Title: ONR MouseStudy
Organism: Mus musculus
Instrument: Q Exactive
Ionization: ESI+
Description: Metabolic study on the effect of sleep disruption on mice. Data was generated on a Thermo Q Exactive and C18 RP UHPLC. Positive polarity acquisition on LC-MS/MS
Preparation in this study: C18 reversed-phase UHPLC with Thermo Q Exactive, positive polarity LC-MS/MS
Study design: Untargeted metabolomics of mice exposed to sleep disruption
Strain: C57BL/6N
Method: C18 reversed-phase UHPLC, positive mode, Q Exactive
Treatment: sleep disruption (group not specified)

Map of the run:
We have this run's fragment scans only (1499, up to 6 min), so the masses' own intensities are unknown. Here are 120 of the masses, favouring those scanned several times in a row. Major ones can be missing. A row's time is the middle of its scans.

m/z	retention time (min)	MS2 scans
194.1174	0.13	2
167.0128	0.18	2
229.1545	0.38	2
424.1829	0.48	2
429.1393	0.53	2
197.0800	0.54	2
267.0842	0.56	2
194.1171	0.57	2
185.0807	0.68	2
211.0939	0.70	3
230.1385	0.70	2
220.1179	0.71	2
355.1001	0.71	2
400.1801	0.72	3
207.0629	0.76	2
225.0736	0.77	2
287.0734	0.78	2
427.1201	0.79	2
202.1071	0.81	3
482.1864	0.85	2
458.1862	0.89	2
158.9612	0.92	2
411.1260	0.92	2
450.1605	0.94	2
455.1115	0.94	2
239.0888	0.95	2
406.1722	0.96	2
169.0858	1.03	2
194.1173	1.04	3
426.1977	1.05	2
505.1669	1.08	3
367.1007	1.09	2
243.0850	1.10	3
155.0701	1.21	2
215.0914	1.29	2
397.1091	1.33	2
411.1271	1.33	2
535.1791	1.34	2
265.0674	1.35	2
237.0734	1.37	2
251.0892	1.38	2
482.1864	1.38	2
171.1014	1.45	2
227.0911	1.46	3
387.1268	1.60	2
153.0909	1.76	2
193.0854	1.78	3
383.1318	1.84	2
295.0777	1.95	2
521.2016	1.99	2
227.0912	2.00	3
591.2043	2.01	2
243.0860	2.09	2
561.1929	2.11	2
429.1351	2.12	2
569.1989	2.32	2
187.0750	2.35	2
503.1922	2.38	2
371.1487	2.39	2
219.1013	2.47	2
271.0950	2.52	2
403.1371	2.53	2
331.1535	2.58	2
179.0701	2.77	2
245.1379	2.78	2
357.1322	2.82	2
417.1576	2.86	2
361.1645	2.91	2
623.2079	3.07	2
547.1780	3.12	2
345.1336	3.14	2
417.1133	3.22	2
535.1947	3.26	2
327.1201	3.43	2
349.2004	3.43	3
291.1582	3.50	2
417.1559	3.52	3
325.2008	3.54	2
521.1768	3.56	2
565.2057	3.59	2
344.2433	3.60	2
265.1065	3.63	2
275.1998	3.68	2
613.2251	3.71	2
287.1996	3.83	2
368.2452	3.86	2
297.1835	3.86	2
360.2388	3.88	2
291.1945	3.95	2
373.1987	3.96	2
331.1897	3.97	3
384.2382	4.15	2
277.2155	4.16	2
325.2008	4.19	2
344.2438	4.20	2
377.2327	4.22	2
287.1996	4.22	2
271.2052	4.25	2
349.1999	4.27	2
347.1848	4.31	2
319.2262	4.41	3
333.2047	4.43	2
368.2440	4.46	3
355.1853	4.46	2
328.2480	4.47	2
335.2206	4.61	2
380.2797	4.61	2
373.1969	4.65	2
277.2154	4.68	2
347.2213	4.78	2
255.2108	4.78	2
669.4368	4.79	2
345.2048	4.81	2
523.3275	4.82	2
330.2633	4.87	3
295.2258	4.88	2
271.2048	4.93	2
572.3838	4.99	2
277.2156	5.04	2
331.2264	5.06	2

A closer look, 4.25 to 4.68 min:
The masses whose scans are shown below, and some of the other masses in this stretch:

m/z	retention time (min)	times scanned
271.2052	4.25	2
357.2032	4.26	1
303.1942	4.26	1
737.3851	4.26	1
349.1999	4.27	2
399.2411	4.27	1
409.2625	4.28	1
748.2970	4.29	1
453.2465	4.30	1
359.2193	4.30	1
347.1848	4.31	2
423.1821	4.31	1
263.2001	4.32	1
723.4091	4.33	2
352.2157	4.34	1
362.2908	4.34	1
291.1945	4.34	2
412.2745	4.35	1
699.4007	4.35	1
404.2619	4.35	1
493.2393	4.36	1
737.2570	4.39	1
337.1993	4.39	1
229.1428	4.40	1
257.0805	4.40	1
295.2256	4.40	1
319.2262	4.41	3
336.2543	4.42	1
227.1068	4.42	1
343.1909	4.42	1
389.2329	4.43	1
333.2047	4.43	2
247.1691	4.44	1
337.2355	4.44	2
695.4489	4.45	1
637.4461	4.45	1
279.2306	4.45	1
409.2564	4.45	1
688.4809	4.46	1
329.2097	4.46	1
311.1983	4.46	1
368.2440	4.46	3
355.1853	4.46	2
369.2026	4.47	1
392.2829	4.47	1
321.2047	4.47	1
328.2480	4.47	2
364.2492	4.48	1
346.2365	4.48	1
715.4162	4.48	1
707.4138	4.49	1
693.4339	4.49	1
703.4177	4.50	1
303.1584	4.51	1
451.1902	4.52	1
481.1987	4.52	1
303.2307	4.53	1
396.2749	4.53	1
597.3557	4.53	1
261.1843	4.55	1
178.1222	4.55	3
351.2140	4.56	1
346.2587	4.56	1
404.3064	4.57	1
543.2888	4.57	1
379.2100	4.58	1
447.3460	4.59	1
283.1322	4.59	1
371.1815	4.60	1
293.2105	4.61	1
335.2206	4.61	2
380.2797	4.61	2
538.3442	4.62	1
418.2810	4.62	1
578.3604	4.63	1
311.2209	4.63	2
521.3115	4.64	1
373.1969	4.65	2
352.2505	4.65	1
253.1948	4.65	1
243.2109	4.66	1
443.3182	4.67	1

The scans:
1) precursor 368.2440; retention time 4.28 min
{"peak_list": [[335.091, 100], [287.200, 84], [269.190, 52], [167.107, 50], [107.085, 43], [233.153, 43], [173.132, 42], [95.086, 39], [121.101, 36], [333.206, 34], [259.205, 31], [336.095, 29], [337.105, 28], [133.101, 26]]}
Best ion formula, uncertain: C20H34NO5+.
Assigned peaks: 95.086 C7H11+ | 107.085 C8H11+ | 121.101 C9H13+ | 133.101 C10H13+ | 167.107 C10H15O2+ | 173.132 C13H17+ | 233.153 C15H21O2+ | 259.205 C18H27O+ | 269.190 C19H25O+ | 287.200 C19H27O2+ | 333.206 C20H29O4+ loss of H2O + NH3

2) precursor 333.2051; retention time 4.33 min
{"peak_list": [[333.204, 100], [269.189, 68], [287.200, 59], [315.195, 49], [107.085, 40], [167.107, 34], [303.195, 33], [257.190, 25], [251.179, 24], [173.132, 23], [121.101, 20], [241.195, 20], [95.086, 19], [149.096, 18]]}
Ion formula C20H29O4+; adduct and structure open.
Assigned peaks: 95.086 C7H11+ | 107.085 C8H11+ | 121.101 C9H13+ | 149.096 C10H13O+ | 167.107 C10H15O2+ | 173.132 C13H17+ | 241.195 C18H25+ loss of C2H4O4 | 251.179 C19H23+ | 257.190 C18H25O+ loss of C2H4O3 | 269.189 C19H25O+ loss of CH2O2 + H2O | 287.200 C19H27O2+ loss of CH2O2 | 303.195 C19H27O3+ loss of CH2O | 315.195 C20H27O3+ loss of H2O | 333.204 C20H29O4+ precursor

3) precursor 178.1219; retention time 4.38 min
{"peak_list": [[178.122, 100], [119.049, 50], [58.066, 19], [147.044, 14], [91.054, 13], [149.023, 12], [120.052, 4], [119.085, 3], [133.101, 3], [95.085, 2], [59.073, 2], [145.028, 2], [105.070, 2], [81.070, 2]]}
Ion formula C11H16NO+; adduct and structure open.
Assigned peaks: 58.066 C3H8N+ | 91.054 C7H7+ loss of C4H9NO | 95.085 C7H11+ loss of C4H5NO | 119.049 C8H7O+ loss of C3H9N | 119.085 C9H11+ loss of C2H5NO | 133.101 C10H13+ loss of CH3NO | 178.122 C11H16NO+ precursor
Ranked candidates for C11H16NO [M]+: (2-formylphenyl)methyl-trimethylazanium, C[N+](C)(C)Cc1ccccc1C=O (0.16) | trimethyl(phenacyl)azanium, C[N+](C)(C)CC(=O)c1ccccc1 (0.09) | (3-formylphenyl)methyl-trimethylazanium, C[N+](C)(C)Cc1cccc(C=O)c1 (0.06) | none of these (0.69)

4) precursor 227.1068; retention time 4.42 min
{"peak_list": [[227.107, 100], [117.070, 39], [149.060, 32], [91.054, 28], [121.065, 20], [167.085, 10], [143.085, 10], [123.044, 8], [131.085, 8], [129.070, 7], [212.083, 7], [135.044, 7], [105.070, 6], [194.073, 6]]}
Tentatively Pinosylvin methyl ether, COc1cc(O)cc(C=Cc2ccccc2)c1 or a related isomer (C15H14O2, [M+H]+).
Assigned peaks: 91.054 C7H7+ | 105.070 C8H9+ | 117.070 C9H9+ | 123.044 C7H7O2+ | 129.070 C10H9+ loss of C5H6O2 | 131.085 C10H11+ loss of C5H4O2 | 135.044 C8H7O2+ loss of C7H8 | 143.085 C11H11+ loss of C4H4O2 | 149.060 C9H9O2+ loss of C6H6 | 167.085 C13H11+ loss of C2H4O2 | 194.073 C14H10O+• | 212.083 C14H12O2+• | 227.107 C15H15O2+ precursor
Ranked candidates for C15H14O2 [M+H]+: Pinosylvin methyl ether, COc1cc(O)cc(C=Cc2ccccc2)c1 (0.38) | C=C1C(OC)=CC(=O)C1C=Cc1ccccc1 (0.04) | 5-methoxy-2-[(E)-2-phenylethenyl]phenol, COc1ccc(C=Cc2ccccc2)c(O)c1 (0.03) | none of these (0.55)

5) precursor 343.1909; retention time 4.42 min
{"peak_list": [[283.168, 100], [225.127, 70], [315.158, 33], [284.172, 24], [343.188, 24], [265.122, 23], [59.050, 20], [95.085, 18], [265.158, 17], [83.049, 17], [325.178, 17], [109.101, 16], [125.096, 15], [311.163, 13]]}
Best ion formula, uncertain: C21H27O4+.
Assigned peaks: 59.050 C3H7O+ | 83.049 C5H7O+ | 95.085 C7H11+ | 109.101 C8H13+ | 125.096 C8H13O+ | 225.127 C16H17O+ | 265.122 C18H17O2+ | 265.158 C19H21O+ loss of C2H6O3 | 283.168 C19H23O2+ loss of C2H4O2 | 311.163 C20H23O3+ loss of CH4O | 315.158 C19H23O4+ loss of C2H4 | 325.178 C21H25O3+ loss of H2O | 343.188 C21H27O4+ precursor

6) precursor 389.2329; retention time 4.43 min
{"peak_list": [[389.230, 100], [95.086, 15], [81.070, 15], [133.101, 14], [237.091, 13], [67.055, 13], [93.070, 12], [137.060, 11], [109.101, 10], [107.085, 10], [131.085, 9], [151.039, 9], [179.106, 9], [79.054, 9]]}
Best ion formula, uncertain: C23H33O5+. This scan alone may not settle the call.
Assigned peaks: 67.055 C5H7+ | 79.054 C6H7+ | 81.070 C6H9+ | 93.070 C7H9+ | 95.086 C7H11+ | 107.085 C8H11+ | 109.101 C8H13+ | 131.085 C10H11+ | 133.101 C10H13+ | 151.039 C8H7O3+ | 179.106 C11H15O2+ | 389.230 C23H33O5+ precursor

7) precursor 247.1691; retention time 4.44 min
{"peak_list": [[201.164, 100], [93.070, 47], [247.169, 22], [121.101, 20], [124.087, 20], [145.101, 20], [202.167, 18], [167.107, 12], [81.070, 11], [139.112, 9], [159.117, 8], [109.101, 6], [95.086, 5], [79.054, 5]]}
Likely formula C16H22O2 ([M+H]+, ion C16H23O2+).
Assigned peaks: 79.054 C6H7+ | 81.070 C6H9+ | 93.070 C7H9+ | 95.086 C7H11+ | 109.101 C8H13+ | 121.101 C9H13+ | 139.112 C9H15O+ | 145.101 C11H13+ | 159.117 C12H15+ loss of C4H8O2 | 167.107 C10H15O2+ loss of C6H8 | 201.164 C15H21+ loss of CH2O2 | 247.169 C16H23O2+ precursor

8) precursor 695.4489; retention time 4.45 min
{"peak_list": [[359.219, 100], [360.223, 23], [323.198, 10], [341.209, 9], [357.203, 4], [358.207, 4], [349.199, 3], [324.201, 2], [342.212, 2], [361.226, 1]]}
Ion formula C40H64NaO8+; adduct and structure open.
Assigned peaks: 323.198 C20H28NaO2+ | 341.209 C20H30NaO3+ | 359.219 C20H32NaO4+

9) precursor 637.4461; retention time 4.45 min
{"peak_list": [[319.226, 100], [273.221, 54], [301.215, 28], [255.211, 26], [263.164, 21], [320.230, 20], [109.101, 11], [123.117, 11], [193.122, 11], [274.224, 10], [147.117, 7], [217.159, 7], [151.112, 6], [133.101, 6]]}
Ion formula C40H61O6+; adduct and structure open.
Assigned peaks: 109.101 C8H13+ | 123.117 C9H15+ | 133.101 C10H13+ | 147.117 C11H15+ | 151.112 C10H15O+ | 193.122 C12H17O2+ | 217.159 C15H21O+ | 255.211 C19H27+ | 263.164 C16H23O3+ | 273.221 C19H29O+ | 301.215 C20H29O2+ | 319.226 C20H31O3+

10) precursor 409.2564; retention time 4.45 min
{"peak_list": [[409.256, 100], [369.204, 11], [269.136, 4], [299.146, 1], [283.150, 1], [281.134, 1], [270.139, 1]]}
Best ion formula, uncertain: C21H38NaO6+. Another ion of the same compound would help confirm this.

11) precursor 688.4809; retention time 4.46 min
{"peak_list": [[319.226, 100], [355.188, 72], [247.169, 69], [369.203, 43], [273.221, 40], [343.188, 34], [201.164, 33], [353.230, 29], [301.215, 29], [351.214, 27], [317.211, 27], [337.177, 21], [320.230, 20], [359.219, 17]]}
Formula: undetermined. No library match.

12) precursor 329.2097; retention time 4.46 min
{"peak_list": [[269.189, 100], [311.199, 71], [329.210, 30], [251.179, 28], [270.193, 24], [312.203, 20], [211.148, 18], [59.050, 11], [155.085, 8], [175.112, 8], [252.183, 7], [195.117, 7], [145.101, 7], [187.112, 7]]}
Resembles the [M+H-H2O]+ spectrum of 9-hydroxy-7-(2-hydroxypropan-2-yl)-1,4a-dimethyl-2,3,4,9,10,10a-hexahydrophenanthrene-1-carboxylic acid (CC(C)(O)c1ccc2c(c1)C(O)CC1C(C)(C(=O)O)CCCC21C, m/z 315.1955); the precursor differs by +CH2. That gives C21H29O3+. Reads as one more CH2 (methylated form or homolog). The formula is firmer than the structure.
Assigned peaks: 59.050 C3H7O+ | 145.101 C11H13+ | 155.085 C12H11+ | 175.112 C12H15O+ | 195.117 C15H15+ | 211.148 C16H19+ | 251.179 C19H23+ loss of C2H6O3 | 269.189 C19H25O+ loss of C2H4O2 | 311.199 C21H27O2+ loss of H2O | 329.210 C21H29O3+ precursor

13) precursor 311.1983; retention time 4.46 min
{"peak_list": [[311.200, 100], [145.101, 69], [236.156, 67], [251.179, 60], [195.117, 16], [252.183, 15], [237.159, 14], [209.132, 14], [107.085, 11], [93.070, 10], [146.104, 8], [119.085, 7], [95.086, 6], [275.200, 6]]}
Ion formula C21H27O2+; adduct and structure open.
Assigned peaks: 93.070 C7H9+ | 95.086 C7H11+ | 107.085 C8H11+ | 119.085 C9H11+ | 145.101 C11H13+ | 195.117 C15H15+ | 209.132 C16H17+ | 236.156 C18H20+• | 251.179 C19H23+ loss of C2H4O2 | 311.200 C21H27O2+ precursor
Ranked candidates: Methyl 7,15-dihydroxydehydroabietate, COC(=O)C1(C)CCCC2(C)c3ccc(C(C)(C)O)cc3C(O)CC12 as [M+H-2H2O]+ (0.20) | COC(=O)C1(C)CCCC2(C)C1=CC(O)c1cc(C(C)C)ccc12 as [M+H-H2O]+ (0.17) | none of these (0.63)

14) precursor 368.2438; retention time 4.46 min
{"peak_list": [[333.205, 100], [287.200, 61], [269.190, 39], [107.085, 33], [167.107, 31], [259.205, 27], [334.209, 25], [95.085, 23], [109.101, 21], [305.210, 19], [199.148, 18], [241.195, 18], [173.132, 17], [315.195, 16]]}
Ranked ion formulas (unconfirmed): C20H34NO5+, score 0.58. The first would be C20H30O5 as [M+NH4]+. Assuming C20H34NO5+: assigned ions: 333.205 C20H29O4+, 315.195 C20H27O3+, 305.210 C19H29O3+, 287.200 C19H27O2+, 269.190 C19H25O+, 259.205 C18H27O+, 241.195 C18H25+, 199.148 C15H19+, 173.132 C13H17+, 167.107 C10H15O2+, 109.101 C8H13+, 107.085 C8H11+, 95.085 C7H11+. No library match. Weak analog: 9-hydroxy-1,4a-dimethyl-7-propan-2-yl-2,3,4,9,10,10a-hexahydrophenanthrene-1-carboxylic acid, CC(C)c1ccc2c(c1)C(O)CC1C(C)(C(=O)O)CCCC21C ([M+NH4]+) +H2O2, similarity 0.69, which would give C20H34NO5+.

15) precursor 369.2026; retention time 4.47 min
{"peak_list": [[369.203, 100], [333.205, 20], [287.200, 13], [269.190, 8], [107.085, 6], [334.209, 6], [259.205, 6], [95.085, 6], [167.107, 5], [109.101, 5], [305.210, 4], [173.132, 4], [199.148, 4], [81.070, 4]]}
Likely formula C21H30O4 ([M+Na]+, ion C21H30NaO4+).
Assigned peaks: 81.070 C6H9+ | 95.085 C7H11+ | 107.085 C8H11+ | 109.101 C8H13+ | 167.107 C10H15O2+ | 173.132 C13H17+ | 199.148 C15H19+ | 259.205 C18H27O+ | 269.190 C19H25O+ | 287.200 C19H27O2+ loss of C2H3NaO2 | 333.205 C20H29O4+ loss of CHNa | 369.203 C21H30NaO4+ precursor
Ranked candidates for C21H30O4 [M+Na]+: Corticosterone, CC12CCC(=O)C=C1CCC1C2C(O)CC2(C)C(C(=O)CO)CCC12 (0.13) | none of these (0.87)

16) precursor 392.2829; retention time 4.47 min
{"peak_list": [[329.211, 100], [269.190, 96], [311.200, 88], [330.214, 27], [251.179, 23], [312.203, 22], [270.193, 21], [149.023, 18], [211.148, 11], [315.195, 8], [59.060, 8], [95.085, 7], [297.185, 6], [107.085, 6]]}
By mass alone: 107.085 C8H11+, 95.085 C7H11+, 59.060 C2H7N2+. Formula: undetermined. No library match.

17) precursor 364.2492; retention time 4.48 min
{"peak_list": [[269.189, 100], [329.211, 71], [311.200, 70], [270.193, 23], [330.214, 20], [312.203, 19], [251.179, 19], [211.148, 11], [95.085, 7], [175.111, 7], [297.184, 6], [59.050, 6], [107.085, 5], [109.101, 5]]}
Likely formula C21H30O4 ([M+NH4]+, ion C21H34NO4+). Likely class: Prenol lipids.
Assigned peaks: 59.050 C3H7O+ | 95.085 C7H11+ | 107.085 C8H11+ | 109.101 C8H13+ | 175.111 C12H15O+ | 251.179 C19H23+ | 269.189 C19H25O+ | 297.184 C20H25O2+ | 311.200 C21H27O2+ loss of 2 H2O + NH3 | 329.211 C21H29O3+ loss of H2O + NH3
Ranked candidates for C21H30O4 [M+NH4]+: Methyl 7,15-dihydroxydehydroabietate, COC(=O)C1(C)CCCC2(C)c3ccc(C(C)(C)O)cc3C(O)CC12 (0.15) | none of these (0.85)

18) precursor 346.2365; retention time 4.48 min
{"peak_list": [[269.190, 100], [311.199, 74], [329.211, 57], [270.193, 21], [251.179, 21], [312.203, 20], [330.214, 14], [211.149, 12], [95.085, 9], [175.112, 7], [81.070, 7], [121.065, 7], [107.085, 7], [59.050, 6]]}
Ion formula C21H32NO3+; adduct and structure open.
Assigned peaks: 59.050 C3H7O+ | 81.070 C6H9+ | 95.085 C7H11+ | 107.085 C8H11+ | 175.112 C12H15O+ | 211.149 C16H19+ | 251.179 C19H23+ | 269.190 C19H25O+ loss of C2H7NO2 | 311.199 C21H27O2+ loss of H2O + NH3 | 329.211 C21H29O3+ loss of NH3

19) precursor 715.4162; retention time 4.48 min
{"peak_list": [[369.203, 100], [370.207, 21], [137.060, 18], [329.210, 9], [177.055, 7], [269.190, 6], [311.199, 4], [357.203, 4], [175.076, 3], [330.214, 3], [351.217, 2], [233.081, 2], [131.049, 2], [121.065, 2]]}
Comes out with scan 15, and together they fit one molecule, C21H30O4, as [M+Na]+ there and [2M+Na]+ here. That would make the ion C42H60NaO8+.
Assigned peaks: 177.055 C10H9O3+ | 269.190 C19H25O+ | 329.210 C21H29O3+ | 369.203 C21H30NaO4+

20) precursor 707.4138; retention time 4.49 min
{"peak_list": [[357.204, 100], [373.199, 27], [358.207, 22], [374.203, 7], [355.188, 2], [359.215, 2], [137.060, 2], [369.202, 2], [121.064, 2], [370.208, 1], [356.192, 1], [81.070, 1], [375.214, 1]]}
Best ion formula, uncertain: C40H60NaO9+.
Assigned peaks: 357.204 C20H30NaO4+

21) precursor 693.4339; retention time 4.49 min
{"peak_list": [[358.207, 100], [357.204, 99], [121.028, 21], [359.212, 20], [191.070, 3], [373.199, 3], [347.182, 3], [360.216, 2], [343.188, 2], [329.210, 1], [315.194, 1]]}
Best ion formula, uncertain: C42H61O8+. Another ion of the same compound would help confirm this. Much of the strong signal is not assigned to this ion.

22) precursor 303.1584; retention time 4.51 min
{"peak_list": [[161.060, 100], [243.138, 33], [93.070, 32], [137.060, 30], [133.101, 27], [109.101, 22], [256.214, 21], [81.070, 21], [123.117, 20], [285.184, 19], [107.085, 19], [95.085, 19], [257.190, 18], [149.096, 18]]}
Likely formula C18H22O4 ([M+H]+, ion C18H23O4+).
Assigned peaks: 81.070 C6H9+ | 93.070 C7H9+ | 95.085 C7H11+ | 107.085 C8H11+ | 109.101 C8H13+ | 123.117 C9H15+ | 133.101 C10H13+ | 149.096 C10H13O+ | 161.060 C10H9O2+ | 243.138 C16H19O2+ loss of C2H4O2
Ranked candidates for C18H22O4 [M+H]+: COC(=O)C1(C)CCCC2(C)c3ccc(O)cc3C(=O)CC12 (0.10) | COC(=O)C1(C)CCCC2(C)c3cc(O)c(O)cc3C=CC12 (0.08) | COC(=O)C1(C)CCCC2(C)c3cc(O)ccc3C(=O)CC12 (in silico) (0.03) | none of these (0.79)

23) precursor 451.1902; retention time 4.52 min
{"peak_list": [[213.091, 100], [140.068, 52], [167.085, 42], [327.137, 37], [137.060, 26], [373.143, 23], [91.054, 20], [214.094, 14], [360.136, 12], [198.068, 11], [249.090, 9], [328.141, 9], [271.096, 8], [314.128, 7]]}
Mass differences fit C6H6 to 373.143. By mass alone: 91.054 C7H7+. Formula: undetermined. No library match.

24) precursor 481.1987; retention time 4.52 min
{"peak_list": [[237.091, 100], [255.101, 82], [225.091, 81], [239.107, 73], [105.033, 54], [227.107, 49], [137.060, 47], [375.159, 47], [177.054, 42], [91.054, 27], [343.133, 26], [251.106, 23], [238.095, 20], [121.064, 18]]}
Likely formula C31H28O5 ([M+H]+, ion C31H29O5+).
Assigned peaks: 91.054 C7H7+ | 105.033 C7H5O+ | 177.054 C10H9O3+ | 225.091 C15H13O2+ | 227.107 C15H15O2+ | 237.091 C16H13O2+ | 239.107 C16H15O2+ | 251.106 C17H15O2+ | 255.101 C16H15O3+ | 343.133 C23H19O3+ | 375.159 C24H23O4+

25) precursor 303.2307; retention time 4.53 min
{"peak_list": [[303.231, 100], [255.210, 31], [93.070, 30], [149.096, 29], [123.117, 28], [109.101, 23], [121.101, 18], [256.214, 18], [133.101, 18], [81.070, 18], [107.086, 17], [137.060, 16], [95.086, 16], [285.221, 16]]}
Ion formula C20H31O2+; adduct and structure open.
Assigned peaks: 81.070 C6H9+ | 93.070 C7H9+ | 95.086 C7H11+ | 107.086 C8H11+ | 109.101 C8H13+ | 121.101 C9H13+ | 123.117 C9H15+ | 133.101 C10H13+ | 149.096 C10H13O+ | 255.210 C19H27+ loss of CH4O2 | 285.221 C20H29O+ loss of H2O | 303.231 C20H31O2+ precursor

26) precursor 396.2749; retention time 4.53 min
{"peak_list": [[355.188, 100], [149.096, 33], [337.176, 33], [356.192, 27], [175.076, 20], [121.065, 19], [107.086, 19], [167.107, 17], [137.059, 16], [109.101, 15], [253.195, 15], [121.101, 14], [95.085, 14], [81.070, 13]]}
Likely formula C22H34O5 ([M+NH4]+, ion C22H38NO5+). This scan alone may not settle the call.
Assigned peaks: 81.070 C6H9+ | 95.085 C7H11+ | 107.086 C8H11+ | 109.101 C8H13+ | 121.101 C9H13+ | 149.096 C10H13O+ | 167.107 C10H15O2+ | 175.076 C11H11O2+ | 253.195 C19H25+
Ranked candidates for C22H34O5 [M+NH4]+: CC(=O)OCC1=CC(=O)CC2C1(C)CCC(C)C2(C)CCC(C)CC(=O)O (0.05) | Pleuromutilin, C=CC1(C)CC(OC(=O)CO)C2(C)C(C)CCC3(CCC(=O)C32)C(C)C1O (0.04) | CC(=O)OCC1(O)CC23CCC4C(C)(C(=O)O)CCCC4(C)C2CCC1C3 (0.03) | none of these (0.88)

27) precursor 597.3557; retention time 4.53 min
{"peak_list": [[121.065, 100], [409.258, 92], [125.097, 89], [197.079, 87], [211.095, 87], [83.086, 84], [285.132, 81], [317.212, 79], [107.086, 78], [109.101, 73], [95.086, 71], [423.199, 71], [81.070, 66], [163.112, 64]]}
By mass alone: 163.112 C11H15O+, 125.097 C8H13O+, 109.101 C8H13+, 107.086 C8H11+, 95.086 C7H11+, 83.086 C6H11+, 81.070 C6H9+. Formula: undetermined. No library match.

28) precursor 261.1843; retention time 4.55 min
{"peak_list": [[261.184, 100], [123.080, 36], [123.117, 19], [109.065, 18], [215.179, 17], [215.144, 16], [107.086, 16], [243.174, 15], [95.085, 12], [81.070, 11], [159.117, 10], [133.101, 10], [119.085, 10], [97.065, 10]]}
Ion formula C17H25O2+; adduct and structure open.
Assigned peaks: 81.070 C6H9+ | 95.085 C7H11+ | 97.065 C6H9O+ | 107.086 C8H11+ | 109.065 C7H9O+ | 119.085 C9H11+ | 123.080 C8H11O+ | 123.117 C9H15+ | 133.101 C10H13+ | 159.117 C12H15+ | 215.144 C15H19O+ loss of C2H6O | 215.179 C16H23+ loss of CH2O2 | 243.174 C17H23O+ loss of H2O | 261.184 C17H25O2+ precursor

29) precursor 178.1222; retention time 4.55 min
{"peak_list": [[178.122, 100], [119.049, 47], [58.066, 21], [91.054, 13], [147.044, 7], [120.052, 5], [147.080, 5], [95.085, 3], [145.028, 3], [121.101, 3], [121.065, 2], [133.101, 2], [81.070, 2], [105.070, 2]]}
Ion formula C11H16NO+; adduct and structure open.
Assigned peaks: 58.066 C3H8N+ | 81.070 C6H9+ loss of C5H7NO | 91.054 C7H7+ loss of C4H9NO | 95.085 C7H11+ loss of C4H5NO | 105.070 C8H9+ loss of C3H7NO | 119.049 C8H7O+ loss of C3H9N | 121.101 C9H13+ loss of C2H3NO | 133.101 C10H13+ loss of CH3NO | 147.080 C10H11O+ loss of CH5N | 178.122 C11H16NO+ precursor
Ranked candidates for C11H16NO [M]+: (2-formylphenyl)methyl-trimethylazanium, C[N+](C)(C)Cc1ccccc1C=O (0.16) | trimethyl(phenacyl)azanium, C[N+](C)(C)CC(=O)c1ccccc1 (0.09) | (3-formylphenyl)methyl-trimethylazanium, C[N+](C)(C)Cc1cccc(C=O)c1 (0.06) | none of these (0.69)

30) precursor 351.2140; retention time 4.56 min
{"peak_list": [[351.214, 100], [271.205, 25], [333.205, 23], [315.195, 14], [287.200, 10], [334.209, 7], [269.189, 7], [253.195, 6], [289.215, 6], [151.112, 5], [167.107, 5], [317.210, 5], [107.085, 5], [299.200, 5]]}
Mass differences fit CH2O2 + H2O to 287.200. By mass alone: 151.112 C10H15O+, 107.085 C8H11+. Formula: undetermined. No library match. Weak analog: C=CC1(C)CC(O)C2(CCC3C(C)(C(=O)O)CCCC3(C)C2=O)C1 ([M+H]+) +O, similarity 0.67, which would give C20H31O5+.

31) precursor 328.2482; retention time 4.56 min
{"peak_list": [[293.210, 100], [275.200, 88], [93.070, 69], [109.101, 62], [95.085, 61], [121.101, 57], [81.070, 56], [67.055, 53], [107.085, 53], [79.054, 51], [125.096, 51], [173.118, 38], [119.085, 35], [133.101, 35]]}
Ion formula C18H34NO4+; adduct and structure open.
Assigned peaks: 79.054 C6H7+ | 81.070 C6H9+ | 93.070 C7H9+ | 95.085 C7H11+ | 107.085 C8H11+ | 109.101 C8H13+ | 119.085 C9H11+ | 121.101 C9H13+ | 125.096 C8H13O+ | 133.101 C10H13+ | 173.118 C9H17O3+ | 275.200 C18H27O2+ loss of 2 H2O + NH3 | 293.210 C18H29O3+ loss of H2O + NH3

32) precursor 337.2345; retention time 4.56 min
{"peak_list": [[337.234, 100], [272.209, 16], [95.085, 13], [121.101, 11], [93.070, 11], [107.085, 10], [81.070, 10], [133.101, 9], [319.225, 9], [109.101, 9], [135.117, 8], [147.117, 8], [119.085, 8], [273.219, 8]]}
Mass differences fit H2O to 319.225, CH2O2 + H2O to 273.219. By mass alone: 135.117 C10H15+, 133.101 C10H13+, 121.101 C9H13+, 119.085 C9H11+, 109.101 C8H13+, 107.085 C8H11+, 95.085 C7H11+, 93.070 C7H9+, 81.070 C6H9+. Formula: undetermined. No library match.

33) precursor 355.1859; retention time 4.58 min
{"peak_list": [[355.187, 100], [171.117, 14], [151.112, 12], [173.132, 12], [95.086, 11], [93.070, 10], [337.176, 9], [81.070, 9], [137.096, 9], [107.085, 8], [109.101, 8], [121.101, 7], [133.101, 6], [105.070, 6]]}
Best ion formula, uncertain: C20H28NaO4+.
Assigned peaks: 81.070 C6H9+ | 93.070 C7H9+ | 95.086 C7H11+ | 105.070 C8H9+ | 107.085 C8H11+ | 109.101 C8H13+ | 121.101 C9H13+ | 133.101 C10H13+ | 137.096 C9H13O+ | 151.112 C10H15O+ | 171.117 C13H15+ | 173.132 C13H17+ | 337.176 C20H26NaO3+ loss of H2O | 355.187 C20H28NaO4+ precursor

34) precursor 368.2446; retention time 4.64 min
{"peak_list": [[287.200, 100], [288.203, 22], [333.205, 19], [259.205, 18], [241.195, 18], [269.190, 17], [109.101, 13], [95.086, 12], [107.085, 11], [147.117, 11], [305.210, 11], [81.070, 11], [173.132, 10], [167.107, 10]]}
Best ion formula, uncertain: C20H34NO5+. This scan alone may not settle the call.
Assigned peaks: 81.070 C6H9+ | 95.086 C7H11+ | 107.085 C8H11+ | 109.101 C8H13+ | 147.117 C11H15+ | 167.107 C10H15O2+ | 173.132 C13H17+ | 241.195 C18H25+ | 259.205 C18H27O+ | 269.190 C19H25O+ | 287.200 C19H27O2+ | 305.210 C19H29O3+ loss of CH5NO2 | 333.205 C20H29O4+ loss of H2O + NH3

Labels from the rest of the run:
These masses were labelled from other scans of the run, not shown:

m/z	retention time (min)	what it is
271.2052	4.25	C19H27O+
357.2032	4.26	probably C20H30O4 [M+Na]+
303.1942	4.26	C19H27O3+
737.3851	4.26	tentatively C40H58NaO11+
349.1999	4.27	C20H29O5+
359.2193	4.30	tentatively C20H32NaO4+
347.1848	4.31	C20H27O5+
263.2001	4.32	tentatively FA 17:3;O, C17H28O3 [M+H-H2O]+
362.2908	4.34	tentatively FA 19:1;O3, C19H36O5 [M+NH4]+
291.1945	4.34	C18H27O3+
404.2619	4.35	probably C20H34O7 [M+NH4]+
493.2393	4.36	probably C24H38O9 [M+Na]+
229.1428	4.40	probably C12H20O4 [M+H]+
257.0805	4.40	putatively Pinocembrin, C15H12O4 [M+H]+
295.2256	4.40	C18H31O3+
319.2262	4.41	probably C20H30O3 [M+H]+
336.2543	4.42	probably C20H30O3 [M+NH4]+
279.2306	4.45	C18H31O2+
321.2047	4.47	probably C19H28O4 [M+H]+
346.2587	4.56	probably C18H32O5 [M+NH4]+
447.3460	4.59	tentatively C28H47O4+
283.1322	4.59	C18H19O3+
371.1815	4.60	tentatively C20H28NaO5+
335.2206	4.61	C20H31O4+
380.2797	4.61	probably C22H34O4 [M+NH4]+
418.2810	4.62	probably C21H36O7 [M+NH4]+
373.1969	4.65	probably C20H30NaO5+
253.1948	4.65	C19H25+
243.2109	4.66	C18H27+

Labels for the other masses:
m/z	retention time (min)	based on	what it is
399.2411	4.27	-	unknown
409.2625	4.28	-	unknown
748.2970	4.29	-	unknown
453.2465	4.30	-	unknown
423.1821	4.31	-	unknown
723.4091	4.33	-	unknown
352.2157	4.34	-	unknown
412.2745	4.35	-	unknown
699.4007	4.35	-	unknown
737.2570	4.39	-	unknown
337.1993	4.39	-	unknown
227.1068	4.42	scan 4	tentatively Pinosylvin methyl ether or an isomer, C15H14O2 [M+H]+
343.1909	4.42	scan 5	tentatively C21H27O4+
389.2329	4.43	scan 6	tentatively C23H33O5+
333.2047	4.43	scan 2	C20H29O4+
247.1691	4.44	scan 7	probably C16H22O2 [M+H]+
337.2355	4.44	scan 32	unknown
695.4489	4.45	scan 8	C40H64NaO8+
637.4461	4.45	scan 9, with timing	probably [2M+H]+ of the molecule that gives 336.2543 (C20H30O3)
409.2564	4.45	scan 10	tentatively C21H38NaO6+
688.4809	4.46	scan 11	unknown
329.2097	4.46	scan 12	C21H29O3+
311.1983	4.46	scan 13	C21H27O2+
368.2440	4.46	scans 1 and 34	tentatively C20H34NO5+
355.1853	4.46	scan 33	tentatively C20H28NaO4+
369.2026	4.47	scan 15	probably C21H30O4 [M+Na]+
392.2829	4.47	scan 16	unknown
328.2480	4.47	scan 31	C18H34NO4+
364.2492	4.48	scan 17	probably C21H30O4 [M+NH4]+
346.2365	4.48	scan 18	C21H32NO3+
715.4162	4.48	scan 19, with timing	probably [2M+Na]+ of the molecule that gives 369.2026 (C21H30O4)
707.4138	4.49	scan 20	tentatively C40H60NaO9+
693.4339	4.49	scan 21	tentatively C42H61O8+ (the spectrum may be mixed)
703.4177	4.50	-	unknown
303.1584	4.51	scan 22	probably C18H22O4 [M+H]+
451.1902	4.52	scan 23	unknown
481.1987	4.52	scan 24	probably C31H28O5 [M+H]+
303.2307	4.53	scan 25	C20H31O2+
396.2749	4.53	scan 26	probably C22H34O5 [M+NH4]+
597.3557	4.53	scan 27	unknown
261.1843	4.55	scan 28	C17H25O2+
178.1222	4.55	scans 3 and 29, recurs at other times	C11H16NO+ (perhaps background, or a peak's tail)
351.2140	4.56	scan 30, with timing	probably [M+Na]+ of the molecule that gives 346.2587 (C18H32O5)
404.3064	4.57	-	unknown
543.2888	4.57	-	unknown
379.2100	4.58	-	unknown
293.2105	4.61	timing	probably [M+H-2H2O]+ of the molecule that gives 346.2587 (C18H32O5)
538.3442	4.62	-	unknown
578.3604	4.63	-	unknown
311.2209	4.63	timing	probably [M+H-H2O]+ of the molecule that gives 346.2587 (C18H32O5)
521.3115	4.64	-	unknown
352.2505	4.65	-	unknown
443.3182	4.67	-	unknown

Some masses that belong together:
- At 4.42 min, 2 masses probably come from one molecule, C20H30O3: 336.2543 [M+NH4]+ and 637.4461 [2M+H]+.
- At 4.47 min, 2 masses probably come from one molecule, C21H30O4: 369.2026 [M+Na]+ and 715.4162 [2M+Na]+.
- At 4.56 min, 4 masses probably come from one molecule, C18H32O5: 346.2587 [M+NH4]+, 351.2140 [M+Na]+, 311.2209 [M+H-H2O]+ and 293.2105 [M+H-2H2O]+.